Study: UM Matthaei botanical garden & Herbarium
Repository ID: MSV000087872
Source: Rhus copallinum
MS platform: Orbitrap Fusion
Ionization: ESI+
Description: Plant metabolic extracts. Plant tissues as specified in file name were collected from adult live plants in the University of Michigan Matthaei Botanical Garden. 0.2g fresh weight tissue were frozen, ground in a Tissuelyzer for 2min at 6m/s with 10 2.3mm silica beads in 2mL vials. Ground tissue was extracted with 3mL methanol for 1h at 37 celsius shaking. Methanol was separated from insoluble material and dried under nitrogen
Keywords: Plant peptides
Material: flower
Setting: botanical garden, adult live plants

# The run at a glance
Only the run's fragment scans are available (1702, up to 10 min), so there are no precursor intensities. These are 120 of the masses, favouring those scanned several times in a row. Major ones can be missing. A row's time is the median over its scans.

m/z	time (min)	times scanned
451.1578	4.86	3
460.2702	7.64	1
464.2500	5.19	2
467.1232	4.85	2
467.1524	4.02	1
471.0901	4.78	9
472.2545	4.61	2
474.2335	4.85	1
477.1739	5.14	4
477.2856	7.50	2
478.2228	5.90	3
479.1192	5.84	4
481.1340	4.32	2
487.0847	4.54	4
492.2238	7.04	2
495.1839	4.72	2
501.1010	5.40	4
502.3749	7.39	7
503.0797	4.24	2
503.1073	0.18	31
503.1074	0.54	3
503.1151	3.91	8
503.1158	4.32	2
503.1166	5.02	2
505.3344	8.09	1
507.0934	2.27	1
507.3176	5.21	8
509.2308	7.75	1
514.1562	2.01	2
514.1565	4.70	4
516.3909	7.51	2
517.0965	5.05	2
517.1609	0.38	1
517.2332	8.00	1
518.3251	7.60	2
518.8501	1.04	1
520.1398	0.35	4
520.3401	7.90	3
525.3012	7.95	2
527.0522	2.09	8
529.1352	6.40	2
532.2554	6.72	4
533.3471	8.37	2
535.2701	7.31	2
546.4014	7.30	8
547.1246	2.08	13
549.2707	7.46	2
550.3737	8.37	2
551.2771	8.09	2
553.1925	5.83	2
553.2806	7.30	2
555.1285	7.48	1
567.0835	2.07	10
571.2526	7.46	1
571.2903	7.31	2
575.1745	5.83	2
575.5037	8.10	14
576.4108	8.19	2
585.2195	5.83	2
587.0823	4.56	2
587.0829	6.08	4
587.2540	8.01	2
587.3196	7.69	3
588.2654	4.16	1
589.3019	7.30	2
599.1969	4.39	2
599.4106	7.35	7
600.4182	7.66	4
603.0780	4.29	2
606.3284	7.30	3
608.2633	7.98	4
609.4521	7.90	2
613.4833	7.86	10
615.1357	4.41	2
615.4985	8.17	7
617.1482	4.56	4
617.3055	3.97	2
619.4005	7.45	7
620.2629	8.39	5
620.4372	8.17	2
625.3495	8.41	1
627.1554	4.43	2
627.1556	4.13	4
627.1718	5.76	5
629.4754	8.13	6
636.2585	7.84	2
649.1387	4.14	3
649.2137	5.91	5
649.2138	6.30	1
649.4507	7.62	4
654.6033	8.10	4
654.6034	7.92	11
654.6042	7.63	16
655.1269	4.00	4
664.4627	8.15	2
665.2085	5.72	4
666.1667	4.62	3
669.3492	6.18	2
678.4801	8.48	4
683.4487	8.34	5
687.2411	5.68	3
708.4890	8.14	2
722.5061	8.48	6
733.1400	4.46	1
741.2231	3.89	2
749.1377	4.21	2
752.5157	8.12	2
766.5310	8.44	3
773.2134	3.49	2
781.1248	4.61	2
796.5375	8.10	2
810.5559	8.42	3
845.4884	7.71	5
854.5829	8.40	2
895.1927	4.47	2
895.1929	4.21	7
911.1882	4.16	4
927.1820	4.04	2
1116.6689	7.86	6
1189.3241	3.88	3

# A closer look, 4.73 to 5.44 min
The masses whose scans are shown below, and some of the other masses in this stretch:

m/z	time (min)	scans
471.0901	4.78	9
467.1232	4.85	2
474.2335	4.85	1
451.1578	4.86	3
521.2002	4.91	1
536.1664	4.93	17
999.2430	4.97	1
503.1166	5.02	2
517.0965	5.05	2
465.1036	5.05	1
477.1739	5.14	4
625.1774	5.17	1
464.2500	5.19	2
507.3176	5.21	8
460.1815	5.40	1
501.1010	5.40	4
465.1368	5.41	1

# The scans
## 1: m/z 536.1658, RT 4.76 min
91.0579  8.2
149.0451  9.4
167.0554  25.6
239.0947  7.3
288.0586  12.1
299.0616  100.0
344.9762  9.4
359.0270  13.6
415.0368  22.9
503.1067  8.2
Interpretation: Likely siloxane background ion. (p = 0.95)

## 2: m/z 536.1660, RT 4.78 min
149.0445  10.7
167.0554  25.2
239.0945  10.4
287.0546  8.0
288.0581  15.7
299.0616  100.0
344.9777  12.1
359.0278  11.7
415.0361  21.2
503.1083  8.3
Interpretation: Likely siloxane background ion. (p = 0.95)

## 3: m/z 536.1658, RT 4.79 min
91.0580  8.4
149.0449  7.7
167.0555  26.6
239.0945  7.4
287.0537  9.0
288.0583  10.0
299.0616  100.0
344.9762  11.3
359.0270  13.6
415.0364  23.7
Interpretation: Likely siloxane background ion. (p = 0.95)

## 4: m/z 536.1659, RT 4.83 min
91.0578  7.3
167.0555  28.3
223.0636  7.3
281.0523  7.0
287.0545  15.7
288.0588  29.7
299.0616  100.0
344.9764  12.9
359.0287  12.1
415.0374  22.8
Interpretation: Likely siloxane background ion. (p = 0.95)

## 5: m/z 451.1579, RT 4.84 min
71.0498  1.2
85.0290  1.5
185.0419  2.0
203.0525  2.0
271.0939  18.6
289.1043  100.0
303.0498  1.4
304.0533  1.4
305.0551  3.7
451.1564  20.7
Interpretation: Likely formula C20H28O10 ([M+Na]+, ion C20H28NaO10+). (p = 0.98).
Peak assignments:
- 271.0939 = C14H16NaO4+
- 289.1043 = C14H18NaO5+
- 451.1564 = C20H28NaO10+ (precursor)

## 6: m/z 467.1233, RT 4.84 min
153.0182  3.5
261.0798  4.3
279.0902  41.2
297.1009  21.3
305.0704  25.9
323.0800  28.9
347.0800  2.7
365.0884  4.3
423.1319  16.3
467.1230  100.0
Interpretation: Losses from the precursor: C6H10O5 to 305.0704. Formula candidates: C18H29O10P2+ 0.58; C19H23N4O8S+ 0.36. The first would be C18H28O10P2 as [M+H]+. If C18H29O10P2+: fragments: 423.1319 C17H29O8P2+, 347.0800 C14H21O6P2+, 323.0800 C12H21O6P2+, 305.0704 C12H19O5P2+, 297.1009 C11H23O5P2+, 279.0902 C11H21O4P2+, 261.0798 C11H19O3P2+, 153.0182 C7H5O4+. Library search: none.

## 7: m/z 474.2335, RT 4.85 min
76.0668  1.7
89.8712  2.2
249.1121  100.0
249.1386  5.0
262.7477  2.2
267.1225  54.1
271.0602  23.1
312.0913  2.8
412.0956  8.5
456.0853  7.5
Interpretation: Best ion formula, uncertain: C22H36NO10+. (p = 0.74).
Chance of each structure for C22H32O10 [M+NH4]+:
- CCC1(O)C(OC2C3C=C(C(=O)OC)C(CC(=O)O)C2C=CCC3)OC(CO)C(O)C1O 0.20
- other 0.80
Peak assignments:
- 249.1121 = C14H17O4+
- 267.1225 = C14H19O5+

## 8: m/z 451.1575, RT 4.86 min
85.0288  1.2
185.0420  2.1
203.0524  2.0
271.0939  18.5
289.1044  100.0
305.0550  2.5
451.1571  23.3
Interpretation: Likely formula C20H28O10 ([M+Na]+, ion C20H28NaO10+). (p = 0.98).
Peak assignments:
- 271.0939 = C14H16NaO4+
- 289.1044 = C14H18NaO5+
- 451.1571 = C20H28NaO10+ (precursor)

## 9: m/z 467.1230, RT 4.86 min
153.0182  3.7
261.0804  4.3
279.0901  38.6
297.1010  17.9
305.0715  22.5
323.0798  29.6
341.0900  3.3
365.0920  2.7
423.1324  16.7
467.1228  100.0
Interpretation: Losses from the precursor: CO2 to 423.1324, C6H10O5 to 305.0715. Formula candidates: C18H29O10P2+ 0.55; C19H23N4O8S+ 0.37. The first would be C18H28O10P2 as [M+H]+. If C18H29O10P2+: assigned product ions: 423.1324 C17H29O8P2+, 365.0920 C14H23O7P2+, 341.0900 C12H23O7P2+, 323.0798 C12H21O6P2+, 305.0715 C12H19O5P2+, 297.1010 C11H23O5P2+, 279.0901 C11H21O4P2+, 261.0804 C11H19O3P2+, 153.0182 C7H5O4+. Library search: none.

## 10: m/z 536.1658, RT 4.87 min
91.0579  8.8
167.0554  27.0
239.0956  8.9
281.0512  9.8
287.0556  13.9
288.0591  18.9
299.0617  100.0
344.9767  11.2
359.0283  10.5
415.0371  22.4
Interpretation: Likely siloxane background ion. (p = 0.95)

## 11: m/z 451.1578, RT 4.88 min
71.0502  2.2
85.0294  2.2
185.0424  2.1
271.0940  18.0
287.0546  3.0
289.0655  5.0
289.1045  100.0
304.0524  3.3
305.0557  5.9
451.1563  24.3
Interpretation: Likely formula C20H28O10 ([M+Na]+, ion C20H28NaO10+). (p = 0.97).
Peak assignments:
- 271.0940 = C14H16NaO4+
- 289.1045 = C14H18NaO5+
- 451.1563 = C20H28NaO10+ (precursor)

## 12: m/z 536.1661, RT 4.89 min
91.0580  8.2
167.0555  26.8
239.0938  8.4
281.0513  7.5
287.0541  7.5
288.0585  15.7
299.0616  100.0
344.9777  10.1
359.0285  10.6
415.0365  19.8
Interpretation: Likely siloxane background ion. (p = 0.95)

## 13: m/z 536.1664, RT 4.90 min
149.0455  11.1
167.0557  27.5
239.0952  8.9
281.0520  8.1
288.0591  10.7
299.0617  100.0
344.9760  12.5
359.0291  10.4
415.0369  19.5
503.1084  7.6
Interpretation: Likely siloxane background ion. (p = 0.95)

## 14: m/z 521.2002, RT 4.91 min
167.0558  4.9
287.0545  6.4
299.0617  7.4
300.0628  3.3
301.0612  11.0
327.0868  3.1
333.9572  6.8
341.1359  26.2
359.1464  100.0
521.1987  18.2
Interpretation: Losses from the precursor: C6H10O5 to 359.1464, C6H12O6 to 341.1359. No formula scored well. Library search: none.

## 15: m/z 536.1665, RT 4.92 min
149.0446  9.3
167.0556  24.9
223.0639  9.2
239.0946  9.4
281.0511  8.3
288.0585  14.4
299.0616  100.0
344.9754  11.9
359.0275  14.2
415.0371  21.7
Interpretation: Likely siloxane background ion. (p = 0.95)

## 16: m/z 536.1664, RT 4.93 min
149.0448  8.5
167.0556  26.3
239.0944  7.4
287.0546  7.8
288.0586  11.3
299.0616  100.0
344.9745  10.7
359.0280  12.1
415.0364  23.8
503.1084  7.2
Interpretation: Likely siloxane background ion. (p = 0.95)

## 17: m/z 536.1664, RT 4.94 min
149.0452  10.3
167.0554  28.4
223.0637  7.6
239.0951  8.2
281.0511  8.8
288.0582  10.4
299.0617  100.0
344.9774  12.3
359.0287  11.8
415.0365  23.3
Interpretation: Likely siloxane background ion. (p = 0.95)

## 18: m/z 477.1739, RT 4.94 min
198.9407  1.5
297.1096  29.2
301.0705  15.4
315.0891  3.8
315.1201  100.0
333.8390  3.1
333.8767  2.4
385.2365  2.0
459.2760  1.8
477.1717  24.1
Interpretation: Likely formula C22H30O10 ([M+Na]+, ion C22H30NaO10+). A better scan would help confirm this. (p = 0.88).
Peak assignments:
- 297.1096 = C16H18NaO4+
- 315.1201 = C16H20NaO5+
- 477.1717 = C22H30NaO10+ (precursor)

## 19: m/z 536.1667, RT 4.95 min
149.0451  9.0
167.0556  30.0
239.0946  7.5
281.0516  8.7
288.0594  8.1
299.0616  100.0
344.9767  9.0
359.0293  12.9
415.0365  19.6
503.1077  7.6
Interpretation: Likely siloxane background ion. (p = 0.95)

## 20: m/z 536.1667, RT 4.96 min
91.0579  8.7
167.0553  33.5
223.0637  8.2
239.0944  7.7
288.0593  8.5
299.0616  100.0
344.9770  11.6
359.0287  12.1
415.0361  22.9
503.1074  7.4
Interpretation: Likely siloxane background ion. (p = 0.95)

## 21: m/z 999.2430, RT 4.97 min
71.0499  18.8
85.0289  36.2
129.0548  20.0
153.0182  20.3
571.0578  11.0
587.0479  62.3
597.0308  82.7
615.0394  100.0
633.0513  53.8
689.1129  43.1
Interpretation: Low-mass fragments fit 129.0548 C6H9O3+, 85.0289 C4H5O2+, 71.0499 C4H7O+. No formula scored well. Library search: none.

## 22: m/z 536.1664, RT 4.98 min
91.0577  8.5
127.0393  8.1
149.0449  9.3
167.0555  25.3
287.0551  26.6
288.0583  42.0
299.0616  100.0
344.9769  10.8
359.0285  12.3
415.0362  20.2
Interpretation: Likely siloxane background ion. (p = 0.95)

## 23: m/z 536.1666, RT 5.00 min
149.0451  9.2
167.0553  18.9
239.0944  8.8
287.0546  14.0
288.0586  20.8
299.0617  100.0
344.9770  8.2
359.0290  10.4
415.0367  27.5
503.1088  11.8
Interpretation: Likely siloxane background ion. (p = 0.95)

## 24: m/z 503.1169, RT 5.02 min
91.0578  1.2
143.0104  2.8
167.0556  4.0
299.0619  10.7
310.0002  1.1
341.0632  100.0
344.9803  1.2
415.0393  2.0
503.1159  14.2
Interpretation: Likely formula C22H24O12 ([M+Na]+, ion C22H24NaO12+). (p = 0.75).
Chance of each structure for C22H24O12 [M+Na]+:
- COc1c(OC2OC(CO)C(O)C(O)C2O)cc2c(c1O)C(=O)CC(c1ccc(O)c(O)c1)O2 0.13
- COc1cc(C2=C(OC3OC(CO)C(O)C(O)C3O)C=C3C(O)=CC(O)=CC3O2)cc(O)c1O 0.03
- other 0.84
Peak assignments:
- 167.0556 = C5H11O6+
- 299.0619 = C9H15O11+
- 341.0632 = C16H14NaO7+
- 503.1159 = C22H24NaO12+ (precursor)

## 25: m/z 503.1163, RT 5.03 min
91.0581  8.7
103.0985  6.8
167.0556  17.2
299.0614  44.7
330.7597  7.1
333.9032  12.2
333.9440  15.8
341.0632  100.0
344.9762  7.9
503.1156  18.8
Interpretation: Likely formula C22H24O12 ([M+Na]+, ion C22H24NaO12+). (p = 0.91). Class: Flavonoids. This ion alone may not settle the call.
Peak assignments:
- 167.0556 = C5H11O6+
- 299.0614 = C9H15O11+
- 341.0632 = C16H14NaO7+
- 503.1156 = C22H24NaO12+ (precursor)

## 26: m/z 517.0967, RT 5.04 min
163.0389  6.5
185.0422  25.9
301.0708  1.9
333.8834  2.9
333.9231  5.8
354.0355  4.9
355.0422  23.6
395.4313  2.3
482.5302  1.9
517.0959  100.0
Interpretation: [M+Na]+ of C22H22O13; a weak lead is Laricitrin 3-O-glucoside, COc1cc(-c2oc3cc(O)cc(O)c3c(=O)c2OC2OC(CO)C(O)C(O)C2O)cc(O)c1O or something close to it. (p = 0.51). Class: Flavonoids.
Peak assignments:
- 163.0389 = C9H7O3+
- 185.0422 = C6H10NaO5+
- 301.0708 = C16H13O6+
- 354.0355 = C16H11NaO8+•
- 355.0422 = C16H12NaO8+
- 517.0959 = C22H22NaO13+ (precursor)

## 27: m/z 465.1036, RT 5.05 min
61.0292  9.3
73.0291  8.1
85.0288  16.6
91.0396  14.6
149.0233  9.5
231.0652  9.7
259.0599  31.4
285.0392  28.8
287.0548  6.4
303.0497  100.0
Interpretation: The ion is C21H21O12+. (p = 0.99).
Peak assignments:
- 61.0292 = C2H5O2+
- 73.0291 = C3H5O2+
- 85.0288 = C4H5O2+
- 91.0396 = C3H7O3+
- 149.0233 = C8H5O3+
- 231.0652 = C13H11O4+
- 259.0599 = C14H11O5+
- 285.0392 = C15H9O6+
- 287.0548 = C15H11O6+
- 303.0497 = C15H11O7+

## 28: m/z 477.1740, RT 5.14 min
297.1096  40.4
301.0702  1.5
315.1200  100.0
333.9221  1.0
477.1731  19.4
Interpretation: The ion is C22H30NaO10+. (p = 0.97).
Peak assignments:
- 297.1096 = C16H18NaO4+
- 315.1200 = C16H20NaO5+
- 477.1731 = C22H30NaO10+ (precursor)

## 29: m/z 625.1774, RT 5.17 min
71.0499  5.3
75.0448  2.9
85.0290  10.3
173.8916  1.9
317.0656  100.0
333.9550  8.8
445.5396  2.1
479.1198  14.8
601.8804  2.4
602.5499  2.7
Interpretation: The ion is C28H33O16+. (p = 1.00). Class: Flavonoids.
Peak assignments:
- 71.0499 = C4H7O+
- 85.0290 = C4H5O2+
- 317.0656 = C16H13O7+
- 479.1198 = C22H23O12+

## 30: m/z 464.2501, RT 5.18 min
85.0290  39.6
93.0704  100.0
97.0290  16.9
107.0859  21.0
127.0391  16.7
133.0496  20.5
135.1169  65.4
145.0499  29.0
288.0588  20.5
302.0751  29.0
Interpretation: Likely formula C21H34O10 ([M+NH4]+, ion C21H38NO10+). (p = 0.96). Class: Prenol lipids.
Chance of each structure for C21H34O10 [M+NH4]+:
- CC1(C)C2CC=C(COC3OC(COC4OCC(O)(CO)C4O)C(O)C(O)C3O)C1C2 0.07
- CC1(C)C2CC=C(COC3OC(COC4OC(CO)C(O)C4O)C(O)C(O)C3O)C1C2 0.06
- CC1(C)C2C=C(COC3OC(COC4OCC(O)(CO)C4O)C(O)C(O)C3O)CC1C2 0.06
- CC1(C)C2CC=C(COC3OC(COC4OCC(O)C(O)C4O)C(O)C(O)C3O)C1C2 0.05
- other 0.76
Peak assignments:
- 85.0290 = C4H5O2+
- 93.0704 = C7H9+
- 97.0290 = C5H5O2+
- 107.0859 = C8H11+
- 127.0391 = C6H7O3+
- 133.0496 = C5H9O4+
- 135.1169 = C10H15+
- 145.0499 = C6H9O4+

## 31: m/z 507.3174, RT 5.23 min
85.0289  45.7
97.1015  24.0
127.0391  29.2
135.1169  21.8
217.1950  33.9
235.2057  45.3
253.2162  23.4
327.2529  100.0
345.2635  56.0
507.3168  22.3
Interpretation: Best ion formula, uncertain: C25H47O10+. (p = 0.77).
Peak assignments:
- 85.0289 = C4H5O2+
- 97.1015 = C7H13+
- 127.0391 = C6H7O3+
- 135.1169 = C10H15+
- 217.1950 = C16H25+
- 235.2057 = C16H27O+
- 253.2162 = C16H29O2+
- 327.2529 = C19H35O4+
- 345.2635 = C19H37O5+
- 507.3168 = C25H47O10+ (precursor)

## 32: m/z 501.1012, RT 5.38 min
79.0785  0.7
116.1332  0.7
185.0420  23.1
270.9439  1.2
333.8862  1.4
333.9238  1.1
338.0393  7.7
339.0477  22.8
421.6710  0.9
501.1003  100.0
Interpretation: [M+Na]+ of C22H22O12; a weak lead is Isorhamnetin-3-O-glucoside, COc1cc(-c2oc3cc(O)cc(O)c3c(=O)c2OC2OC(CO)C(O)C(O)C2O)ccc1O or something close to it. (p = 0.64). Class: Flavonoids.
Peak assignments:
- 185.0420 = C6H10NaO5+
- 338.0393 = C16H11NaO7+•
- 339.0477 = C16H12NaO7+
- 501.1003 = C22H22NaO12+ (precursor)

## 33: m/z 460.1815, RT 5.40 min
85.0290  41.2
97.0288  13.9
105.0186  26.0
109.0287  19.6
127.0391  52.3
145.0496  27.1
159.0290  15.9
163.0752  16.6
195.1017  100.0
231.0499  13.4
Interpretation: Likely formula C20H26O11 ([M+NH4]+, ion C20H30NO11+). (p = 0.98).
Chance of each structure for C20H26O11 [M+NH4]+:
- C=CCc1cc(OC)c(OC2OC(COC(=O)CC(=O)O)C(O)C(O)C2O)c(OC)c1 (in silico) 0.11
- other 0.89
Peak assignments:
- 85.0290 = C4H5O2+
- 97.0288 = C5H5O2+
- 105.0186 = C3H5O4+
- 109.0287 = C6H5O2+
- 127.0391 = C6H7O3+
- 145.0496 = C6H9O4+
- 159.0290 = C6H7O5+
- 163.0752 = C10H11O2+
- 195.1017 = C11H15O3+
- 231.0499 = C9H11O7+

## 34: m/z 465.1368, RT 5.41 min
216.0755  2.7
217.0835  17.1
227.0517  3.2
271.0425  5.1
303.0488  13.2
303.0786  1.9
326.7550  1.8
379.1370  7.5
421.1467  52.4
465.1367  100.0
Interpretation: Appears at about the same time as scan 33, and the two masses fit one molecule, C20H26O11, as [M+NH4]+ there and [M+Na]+ here. So this ion is probably C20H26NaO11+.
Chance of each structure for C20H26O11 [M+Na]+:
- CC=Cc1cc(OC)c(OC2OC(COC(=O)CC(=O)O)C(O)C(O)C2O)c(OC)c1 (in silico) 0.18
- other 0.82
Peak assignments:
- 217.0835 = C11H14NaO3+
- 227.0517 = C8H12NaO6+
- 271.0425 = C9H12NaO8+
- 303.0488 = C13H12NaO7+
- 379.1370 = C17H24NaO8+
- 421.1467 = C19H26NaO9+
- 465.1367 = C20H26NaO11+ (precursor)

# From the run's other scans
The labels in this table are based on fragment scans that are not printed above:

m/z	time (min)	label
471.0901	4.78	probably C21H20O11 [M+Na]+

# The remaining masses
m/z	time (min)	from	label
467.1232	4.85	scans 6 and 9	unknown
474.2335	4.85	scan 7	tentatively C22H36NO10+
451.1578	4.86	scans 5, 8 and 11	probably C20H28O10 [M+Na]+
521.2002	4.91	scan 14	unknown
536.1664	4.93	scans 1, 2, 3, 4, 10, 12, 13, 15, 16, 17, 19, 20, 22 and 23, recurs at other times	probably a siloxane background ion (perhaps background, or a peak's tail)
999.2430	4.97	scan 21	unknown
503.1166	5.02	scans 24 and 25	probably C22H24O12 [M+Na]+
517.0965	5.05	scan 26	tentatively Laricitrin 3-O-glucoside or an isomer, C22H22O13 [M+Na]+
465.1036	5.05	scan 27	C21H21O12+
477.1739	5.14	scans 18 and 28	probably C22H30O10 [M+Na]+
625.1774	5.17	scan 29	C28H33O16+
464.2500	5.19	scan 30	probably C21H34O10 [M+NH4]+
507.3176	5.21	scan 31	tentatively C25H47O10+
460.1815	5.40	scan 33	probably C20H26O11 [M+NH4]+
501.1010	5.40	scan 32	tentatively Isorhamnetin-3-O-glucoside or an isomer, C22H22O12 [M+Na]+
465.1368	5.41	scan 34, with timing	probably [M+Na]+ of the molecule that gives 460.1815 (C20H26O11)

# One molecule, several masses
- At 5.40 min, 2 masses probably come from one molecule, C20H26O11: 460.1815 [M+NH4]+ and 465.1368 [M+Na]+.